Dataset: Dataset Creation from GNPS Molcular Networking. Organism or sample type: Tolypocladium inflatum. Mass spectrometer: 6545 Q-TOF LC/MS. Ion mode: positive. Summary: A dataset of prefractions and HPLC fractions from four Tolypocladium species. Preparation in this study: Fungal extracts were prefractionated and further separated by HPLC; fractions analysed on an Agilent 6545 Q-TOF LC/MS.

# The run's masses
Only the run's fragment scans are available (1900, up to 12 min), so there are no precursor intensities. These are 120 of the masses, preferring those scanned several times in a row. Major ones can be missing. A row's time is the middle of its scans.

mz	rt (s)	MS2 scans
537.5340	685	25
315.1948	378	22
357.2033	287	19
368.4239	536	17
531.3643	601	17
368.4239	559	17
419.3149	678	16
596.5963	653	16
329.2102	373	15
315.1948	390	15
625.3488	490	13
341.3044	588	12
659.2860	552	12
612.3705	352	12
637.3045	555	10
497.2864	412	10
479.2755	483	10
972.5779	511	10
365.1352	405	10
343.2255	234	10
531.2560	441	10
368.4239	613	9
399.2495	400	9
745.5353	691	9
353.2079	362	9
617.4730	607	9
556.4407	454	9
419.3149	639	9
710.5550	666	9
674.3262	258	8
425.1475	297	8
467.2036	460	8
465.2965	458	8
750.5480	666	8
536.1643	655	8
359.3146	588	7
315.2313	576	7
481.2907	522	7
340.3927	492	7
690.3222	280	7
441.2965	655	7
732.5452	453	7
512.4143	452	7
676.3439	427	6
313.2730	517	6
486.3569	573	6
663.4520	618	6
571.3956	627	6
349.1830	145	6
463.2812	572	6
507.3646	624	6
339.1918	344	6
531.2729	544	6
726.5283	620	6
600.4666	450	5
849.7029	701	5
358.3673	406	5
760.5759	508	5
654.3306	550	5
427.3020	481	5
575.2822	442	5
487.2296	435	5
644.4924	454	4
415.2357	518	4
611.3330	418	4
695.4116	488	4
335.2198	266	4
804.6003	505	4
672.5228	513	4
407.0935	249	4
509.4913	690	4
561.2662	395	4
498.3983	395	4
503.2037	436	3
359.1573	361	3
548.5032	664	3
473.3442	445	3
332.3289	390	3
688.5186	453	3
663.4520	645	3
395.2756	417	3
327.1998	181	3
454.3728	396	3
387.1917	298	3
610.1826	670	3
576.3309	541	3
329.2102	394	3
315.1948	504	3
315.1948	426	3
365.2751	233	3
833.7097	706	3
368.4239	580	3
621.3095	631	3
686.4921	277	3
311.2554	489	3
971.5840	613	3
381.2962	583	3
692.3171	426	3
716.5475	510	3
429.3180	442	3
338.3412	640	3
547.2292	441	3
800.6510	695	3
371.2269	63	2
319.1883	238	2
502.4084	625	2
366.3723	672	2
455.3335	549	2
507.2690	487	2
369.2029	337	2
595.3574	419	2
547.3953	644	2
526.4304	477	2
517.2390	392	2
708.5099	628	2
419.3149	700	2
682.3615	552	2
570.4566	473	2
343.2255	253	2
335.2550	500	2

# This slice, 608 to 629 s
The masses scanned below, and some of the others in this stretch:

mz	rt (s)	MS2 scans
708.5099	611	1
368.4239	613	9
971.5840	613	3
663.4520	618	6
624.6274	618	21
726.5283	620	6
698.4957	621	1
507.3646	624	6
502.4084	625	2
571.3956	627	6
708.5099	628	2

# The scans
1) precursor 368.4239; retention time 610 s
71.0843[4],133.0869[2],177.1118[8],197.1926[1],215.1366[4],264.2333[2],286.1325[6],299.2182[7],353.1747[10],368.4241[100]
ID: Ion formula probably C25H54N+.

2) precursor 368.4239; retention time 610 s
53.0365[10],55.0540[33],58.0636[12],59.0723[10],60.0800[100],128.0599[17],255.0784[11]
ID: Tentatively docosyl(trimethyl)azanium, CCCCCCCCCCCCCCCCCCCCCC[N+](C)(C)C or a related isomer (C25H54N, [M]+). (p = 0.63).
Peak formulas, by exact mass:
  60.0800 = C3H10N+
  55.0540 = C4H7+

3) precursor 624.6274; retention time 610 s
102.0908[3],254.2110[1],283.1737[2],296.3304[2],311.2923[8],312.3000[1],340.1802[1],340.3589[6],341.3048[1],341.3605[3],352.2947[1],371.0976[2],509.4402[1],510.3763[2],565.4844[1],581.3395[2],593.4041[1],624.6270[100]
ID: Tentatively 2-[2-hydroxyethyl(octadecyl)amino]ethyl octadecanoate, CCCCCCCCCCCCCCCCCCN(CCO)CCOC(=O)CCCCCCCCCCCCCCCCC or a related isomer (C40H81NO3, [M+H]+). (p = 0.65). Likely class: Fatty Acyls. This scan alone may not settle the call.
Peak formulas, by exact mass:
  624.6270 = precursor
  341.3048 = C21H41O3+
  340.3589 = C22H46NO+
  311.2923 = C20H39O2+
  296.3304 = C20H42N+
  254.2110 = C15H28NO2+
  102.0908 = C5H12NO+

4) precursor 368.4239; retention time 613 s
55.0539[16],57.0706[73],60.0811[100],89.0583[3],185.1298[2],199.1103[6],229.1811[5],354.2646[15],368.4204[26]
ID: [M]+ of C25H54N; probably docosyl(trimethyl)azanium, CCCCCCCCCCCCCCCCCCCCCC[N+](C)(C)C or a near isomer. (p = 0.74).
Peak formulas, by exact mass:
  368.4204 = precursor
  60.0811 = C3H10N+
  57.0706 = C4H9+
  55.0539 = C4H7+

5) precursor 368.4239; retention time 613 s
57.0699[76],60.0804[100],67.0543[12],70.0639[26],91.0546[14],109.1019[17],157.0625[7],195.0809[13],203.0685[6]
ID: Ion formula probably C25H54N+. (p = 0.65).
Peak formulas, by exact mass:
  60.0804 = C3H10N+
  57.0699 = C4H9+
Possible structures for C25H54N [M]+ (probability):
  docosyl(trimethyl)azanium, CCCCCCCCCCCCCCCCCCCCCC[N+](C)(C)C, p=0.11
  methyltrioctylammonium, CCCCCCCC[N+](C)(CCCCCCCC)CCCCCCCC, p=0.07
  not listed, p=0.82

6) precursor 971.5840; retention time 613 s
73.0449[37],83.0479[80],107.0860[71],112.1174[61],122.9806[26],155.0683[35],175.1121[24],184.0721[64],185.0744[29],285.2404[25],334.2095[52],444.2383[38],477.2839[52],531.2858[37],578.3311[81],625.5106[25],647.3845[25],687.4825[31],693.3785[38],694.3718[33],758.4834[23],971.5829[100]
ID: Low-mass fragments fit 107.0860 C8H11+. No formula scored well. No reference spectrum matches.

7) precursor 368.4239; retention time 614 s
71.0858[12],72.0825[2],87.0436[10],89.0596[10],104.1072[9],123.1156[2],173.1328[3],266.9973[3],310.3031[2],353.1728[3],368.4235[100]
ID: Ion formula probably C25H54N+.

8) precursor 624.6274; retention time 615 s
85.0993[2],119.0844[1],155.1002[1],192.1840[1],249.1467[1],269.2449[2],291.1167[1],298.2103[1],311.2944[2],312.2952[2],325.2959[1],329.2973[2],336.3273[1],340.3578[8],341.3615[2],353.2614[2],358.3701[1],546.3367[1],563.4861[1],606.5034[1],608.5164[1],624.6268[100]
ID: Ion formula probably C40H82NO3+.

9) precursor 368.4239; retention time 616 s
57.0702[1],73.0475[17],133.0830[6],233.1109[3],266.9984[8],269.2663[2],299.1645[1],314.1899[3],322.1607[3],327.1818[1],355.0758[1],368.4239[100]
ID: Ion formula probably C25H54N+.

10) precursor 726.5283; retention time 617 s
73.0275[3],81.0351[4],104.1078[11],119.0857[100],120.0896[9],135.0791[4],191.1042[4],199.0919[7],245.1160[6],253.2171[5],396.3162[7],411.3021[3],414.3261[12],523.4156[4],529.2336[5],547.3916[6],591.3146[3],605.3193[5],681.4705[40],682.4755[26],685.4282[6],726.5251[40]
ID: Ion formula probably C44H72NO7+. (p = 0.54).
Peak formulas, by exact mass:
  726.5251 = precursor
  682.4755 = C42H66O7+•
  681.4705 = C42H65O7+ loss of C2H7N
  414.3261 = C31H42+•
  253.2171 = C16H29O2+
  245.1160 = C15H17O3+
  119.0857 = C9H11+
  104.1078 = C5H14NO+

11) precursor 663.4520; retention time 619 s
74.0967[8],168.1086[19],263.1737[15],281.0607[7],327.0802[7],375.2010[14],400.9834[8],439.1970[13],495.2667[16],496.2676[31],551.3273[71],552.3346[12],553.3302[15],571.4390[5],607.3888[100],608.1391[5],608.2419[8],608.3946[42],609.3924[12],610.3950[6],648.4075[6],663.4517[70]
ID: [M+H]+ of C42H63O4P; best candidate, uncertain: Tris(2,4-di-tert-butylphenyl)phosphate, CC(C)(C)c1ccc(OP(=O)(Oc2ccc(C(C)(C)C)cc2C(C)(C)C)Oc2ccc(C(C)(C)C)cc2C(C)(C)C)c(C(C)(C)C)c1. (p = 0.55).
Peak formulas, by exact mass:
  663.4517 = precursor
  607.3888 = C38H56O4P+ loss of C4H8
  552.3346 = C34H49O4P+•
  551.3273 = C34H48O4P+
  495.2667 = C30H40O4P+
Possible structures for C42H63O4P [M+H]+ (probability):
  Tris(2,4-di-tert-butylphenyl)phosphate, CC(C)(C)c1ccc(OP(=O)(Oc2ccc(C(C)(C)C)cc2C(C)(C)C)Oc2ccc(C(C)(C)C)cc2C(C)(C)C)c(C(C)(C)C)c1, p=0.55
  not listed, p=0.45

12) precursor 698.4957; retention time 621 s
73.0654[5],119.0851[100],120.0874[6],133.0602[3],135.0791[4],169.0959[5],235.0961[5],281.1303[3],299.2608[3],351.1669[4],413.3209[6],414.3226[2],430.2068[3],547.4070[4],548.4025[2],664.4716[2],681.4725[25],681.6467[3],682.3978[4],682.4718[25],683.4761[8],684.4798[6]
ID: Ion formula probably C42H68NO7+. (p = 0.72).
Peak formulas, by exact mass:
  684.4798 = C41H66NO7+ loss of CH2
  681.4725 = C42H65O7+ loss of NH3
  235.0961 = C13H15O4+
  119.0851 = C9H11+
  73.0654 = C4H9O+
Possible structures for C42H64O7 [M+NH4]+ (probability):
  CCCCCCCCCCCCCCCCCC(=O)OCC(O)C1OC(c2ccc(C)c(C)c2)OC2COC(c3ccc(C)c(C)c3)OC21, p=0.33
  not listed, p=0.67

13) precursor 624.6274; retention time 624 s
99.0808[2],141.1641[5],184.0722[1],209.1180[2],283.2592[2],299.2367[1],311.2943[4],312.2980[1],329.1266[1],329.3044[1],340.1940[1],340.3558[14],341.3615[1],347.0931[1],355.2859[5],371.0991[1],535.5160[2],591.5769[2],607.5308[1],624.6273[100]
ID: Ion formula probably C40H82NO3+. (p = 0.70).
Peak formulas, by exact mass:
  624.6273 = precursor
  340.3558 = C22H46NO+
  329.3044 = C20H41O3+
  311.2943 = C20H39O2+
  141.1641 = C10H21+
  99.0808 = C6H11O+
Possible structures for C40H81NO3 [M+H]+ (probability):
  2-[2-hydroxyethyl(octadecyl)amino]ethyl octadecanoate, CCCCCCCCCCCCCCCCCCN(CCO)CCOC(=O)CCCCCCCCCCCCCCCCC, p=0.14
  2-[2-(2-hydroxyethyl)octadecylamino]ethyl octadecanoate, CCCCCCCCCCCCCCCCCC(=O)OCCNCC(CCO)CCCCCCCCCCCCCCCC, p=0.03
  not listed, p=0.83

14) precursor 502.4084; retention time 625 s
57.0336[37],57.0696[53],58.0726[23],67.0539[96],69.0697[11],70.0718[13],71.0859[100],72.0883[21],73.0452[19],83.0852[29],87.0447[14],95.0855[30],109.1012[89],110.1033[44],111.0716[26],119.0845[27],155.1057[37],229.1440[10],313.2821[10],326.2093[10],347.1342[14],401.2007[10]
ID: Low-mass fragments fit 119.0845 C9H11+, 109.1012 C8H13+, 95.0855 C7H11+, 87.0447 C4H7O2+, 83.0852 C6H11+, 71.0859 C5H11+, 69.0697 C5H9+, 67.0539 C5H7+, 57.0696 C4H9+, 57.0336 C3H5O+. Tentative formulas, best first: C28H56NO6+ 0.48. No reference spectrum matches.

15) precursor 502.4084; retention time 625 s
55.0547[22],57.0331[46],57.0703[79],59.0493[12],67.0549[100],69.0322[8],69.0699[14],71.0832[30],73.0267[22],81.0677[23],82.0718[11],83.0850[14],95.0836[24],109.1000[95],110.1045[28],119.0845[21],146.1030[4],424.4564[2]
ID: Ion formula probably C28H56NO6+. (p = 0.68).
Peak formulas, by exact mass:
  119.0845 = C9H11+
  109.1000 = C8H13+
  83.0850 = C6H11+
  69.0699 = C5H9+
  67.0549 = C5H7+
  59.0493 = C3H7O+
  57.0703 = C4H9+
  57.0331 = C3H5O+
  55.0547 = C4H7+

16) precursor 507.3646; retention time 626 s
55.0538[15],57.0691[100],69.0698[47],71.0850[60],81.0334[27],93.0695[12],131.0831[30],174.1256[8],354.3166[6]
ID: Low-mass fragments fit 93.0695 C7H9+, 71.0850 C5H11+, 69.0698 C5H9+, 57.0691 C4H9+, 55.0538 C4H7+. Tentative formulas, best first: C28H52NaO6+ 0.29. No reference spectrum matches.

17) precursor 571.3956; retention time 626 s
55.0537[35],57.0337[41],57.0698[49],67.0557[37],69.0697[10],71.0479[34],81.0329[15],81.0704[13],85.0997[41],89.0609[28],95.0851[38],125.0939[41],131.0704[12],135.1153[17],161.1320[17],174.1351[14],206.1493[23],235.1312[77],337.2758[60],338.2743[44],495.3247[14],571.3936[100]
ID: Low-mass fragments fit 161.1320 C12H17+, 131.0704 C6H11O3+, 95.0851 C7H11+, 81.0704 C6H9+, 69.0697 C5H9+, 57.0698 C4H9+, 57.0337 C3H5O+, 55.0537 C4H7+. No formula scored well. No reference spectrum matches.

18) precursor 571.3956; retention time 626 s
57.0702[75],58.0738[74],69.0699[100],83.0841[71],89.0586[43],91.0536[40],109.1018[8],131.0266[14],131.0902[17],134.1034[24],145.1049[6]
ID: Low-mass fragments fit 109.1018 C8H13+, 91.0536 C7H7+, 89.0586 C4H9O2+, 69.0699 C5H9+, 57.0702 C4H9+. No formula scored well. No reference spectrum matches.

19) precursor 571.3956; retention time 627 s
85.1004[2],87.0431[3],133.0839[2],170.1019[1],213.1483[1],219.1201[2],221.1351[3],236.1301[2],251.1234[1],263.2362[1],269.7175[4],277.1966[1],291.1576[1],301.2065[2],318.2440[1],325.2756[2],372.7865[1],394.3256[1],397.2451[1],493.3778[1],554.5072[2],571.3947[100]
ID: Low-mass fragments fit 87.0431 C4H7O2+, 85.1004 C6H13+. No formula scored well. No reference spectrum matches.

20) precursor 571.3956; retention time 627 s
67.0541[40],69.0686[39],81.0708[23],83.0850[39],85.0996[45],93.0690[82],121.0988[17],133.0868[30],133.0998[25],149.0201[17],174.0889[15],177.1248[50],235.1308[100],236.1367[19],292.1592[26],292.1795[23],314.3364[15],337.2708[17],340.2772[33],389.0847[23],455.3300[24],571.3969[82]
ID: Low-mass fragments fit 93.0690 C7H9+, 83.0850 C6H11+, 81.0708 C6H9+, 67.0541 C5H7+. No formula scored well. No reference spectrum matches.

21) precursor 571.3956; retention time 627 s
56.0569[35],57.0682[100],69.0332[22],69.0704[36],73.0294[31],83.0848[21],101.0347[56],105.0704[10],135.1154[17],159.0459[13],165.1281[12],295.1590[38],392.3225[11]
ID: Low-mass fragments fit 165.1281 C11H17O+, 105.0704 C8H9+, 83.0848 C6H11+, 69.0704 C5H9+. No formula scored well. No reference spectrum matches.

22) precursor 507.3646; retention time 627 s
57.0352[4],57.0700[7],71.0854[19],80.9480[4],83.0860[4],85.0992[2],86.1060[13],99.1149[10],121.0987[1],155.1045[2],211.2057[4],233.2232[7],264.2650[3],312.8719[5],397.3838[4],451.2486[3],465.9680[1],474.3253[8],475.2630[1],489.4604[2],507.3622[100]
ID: Low-mass fragments fit 83.0860 C6H11+, 71.0854 C5H11+, 57.0700 C4H9+. No formula scored well. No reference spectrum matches.

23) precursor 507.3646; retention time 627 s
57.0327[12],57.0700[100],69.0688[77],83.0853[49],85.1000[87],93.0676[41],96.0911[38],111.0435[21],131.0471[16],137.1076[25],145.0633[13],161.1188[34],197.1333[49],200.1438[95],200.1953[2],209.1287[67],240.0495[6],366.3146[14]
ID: Low-mass fragments fit 137.1076 C8H13N2+, 83.0853 C6H11+, 69.0688 C5H9+, 57.0700 C4H9+, 57.0327 C3H5O+. No formula scored well. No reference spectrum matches.

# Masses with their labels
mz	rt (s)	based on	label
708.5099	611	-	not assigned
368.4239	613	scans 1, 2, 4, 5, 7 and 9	likely docosyl(trimethyl)azanium or an isomer, C25H54N [M]+, usually a lab contaminant
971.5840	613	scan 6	not assigned
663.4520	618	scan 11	tentatively Tris(2,4-di-tert-butylphenyl)phosphate, C42H63O4P [M+H]+, usually a lab contaminant
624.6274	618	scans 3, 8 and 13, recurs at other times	tentatively 2-[2-hydroxyethyl(octadecyl)amino]ethyl octadecanoate or an isomer, C40H81NO3 [M+H]+, usually a lab contaminant (perhaps background, or a peak's tail)
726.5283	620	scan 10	tentatively C44H72NO7+
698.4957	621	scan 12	tentatively C42H68NO7+
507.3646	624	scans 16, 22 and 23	not assigned
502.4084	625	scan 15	tentatively C28H56NO6+
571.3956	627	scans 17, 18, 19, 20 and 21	not assigned
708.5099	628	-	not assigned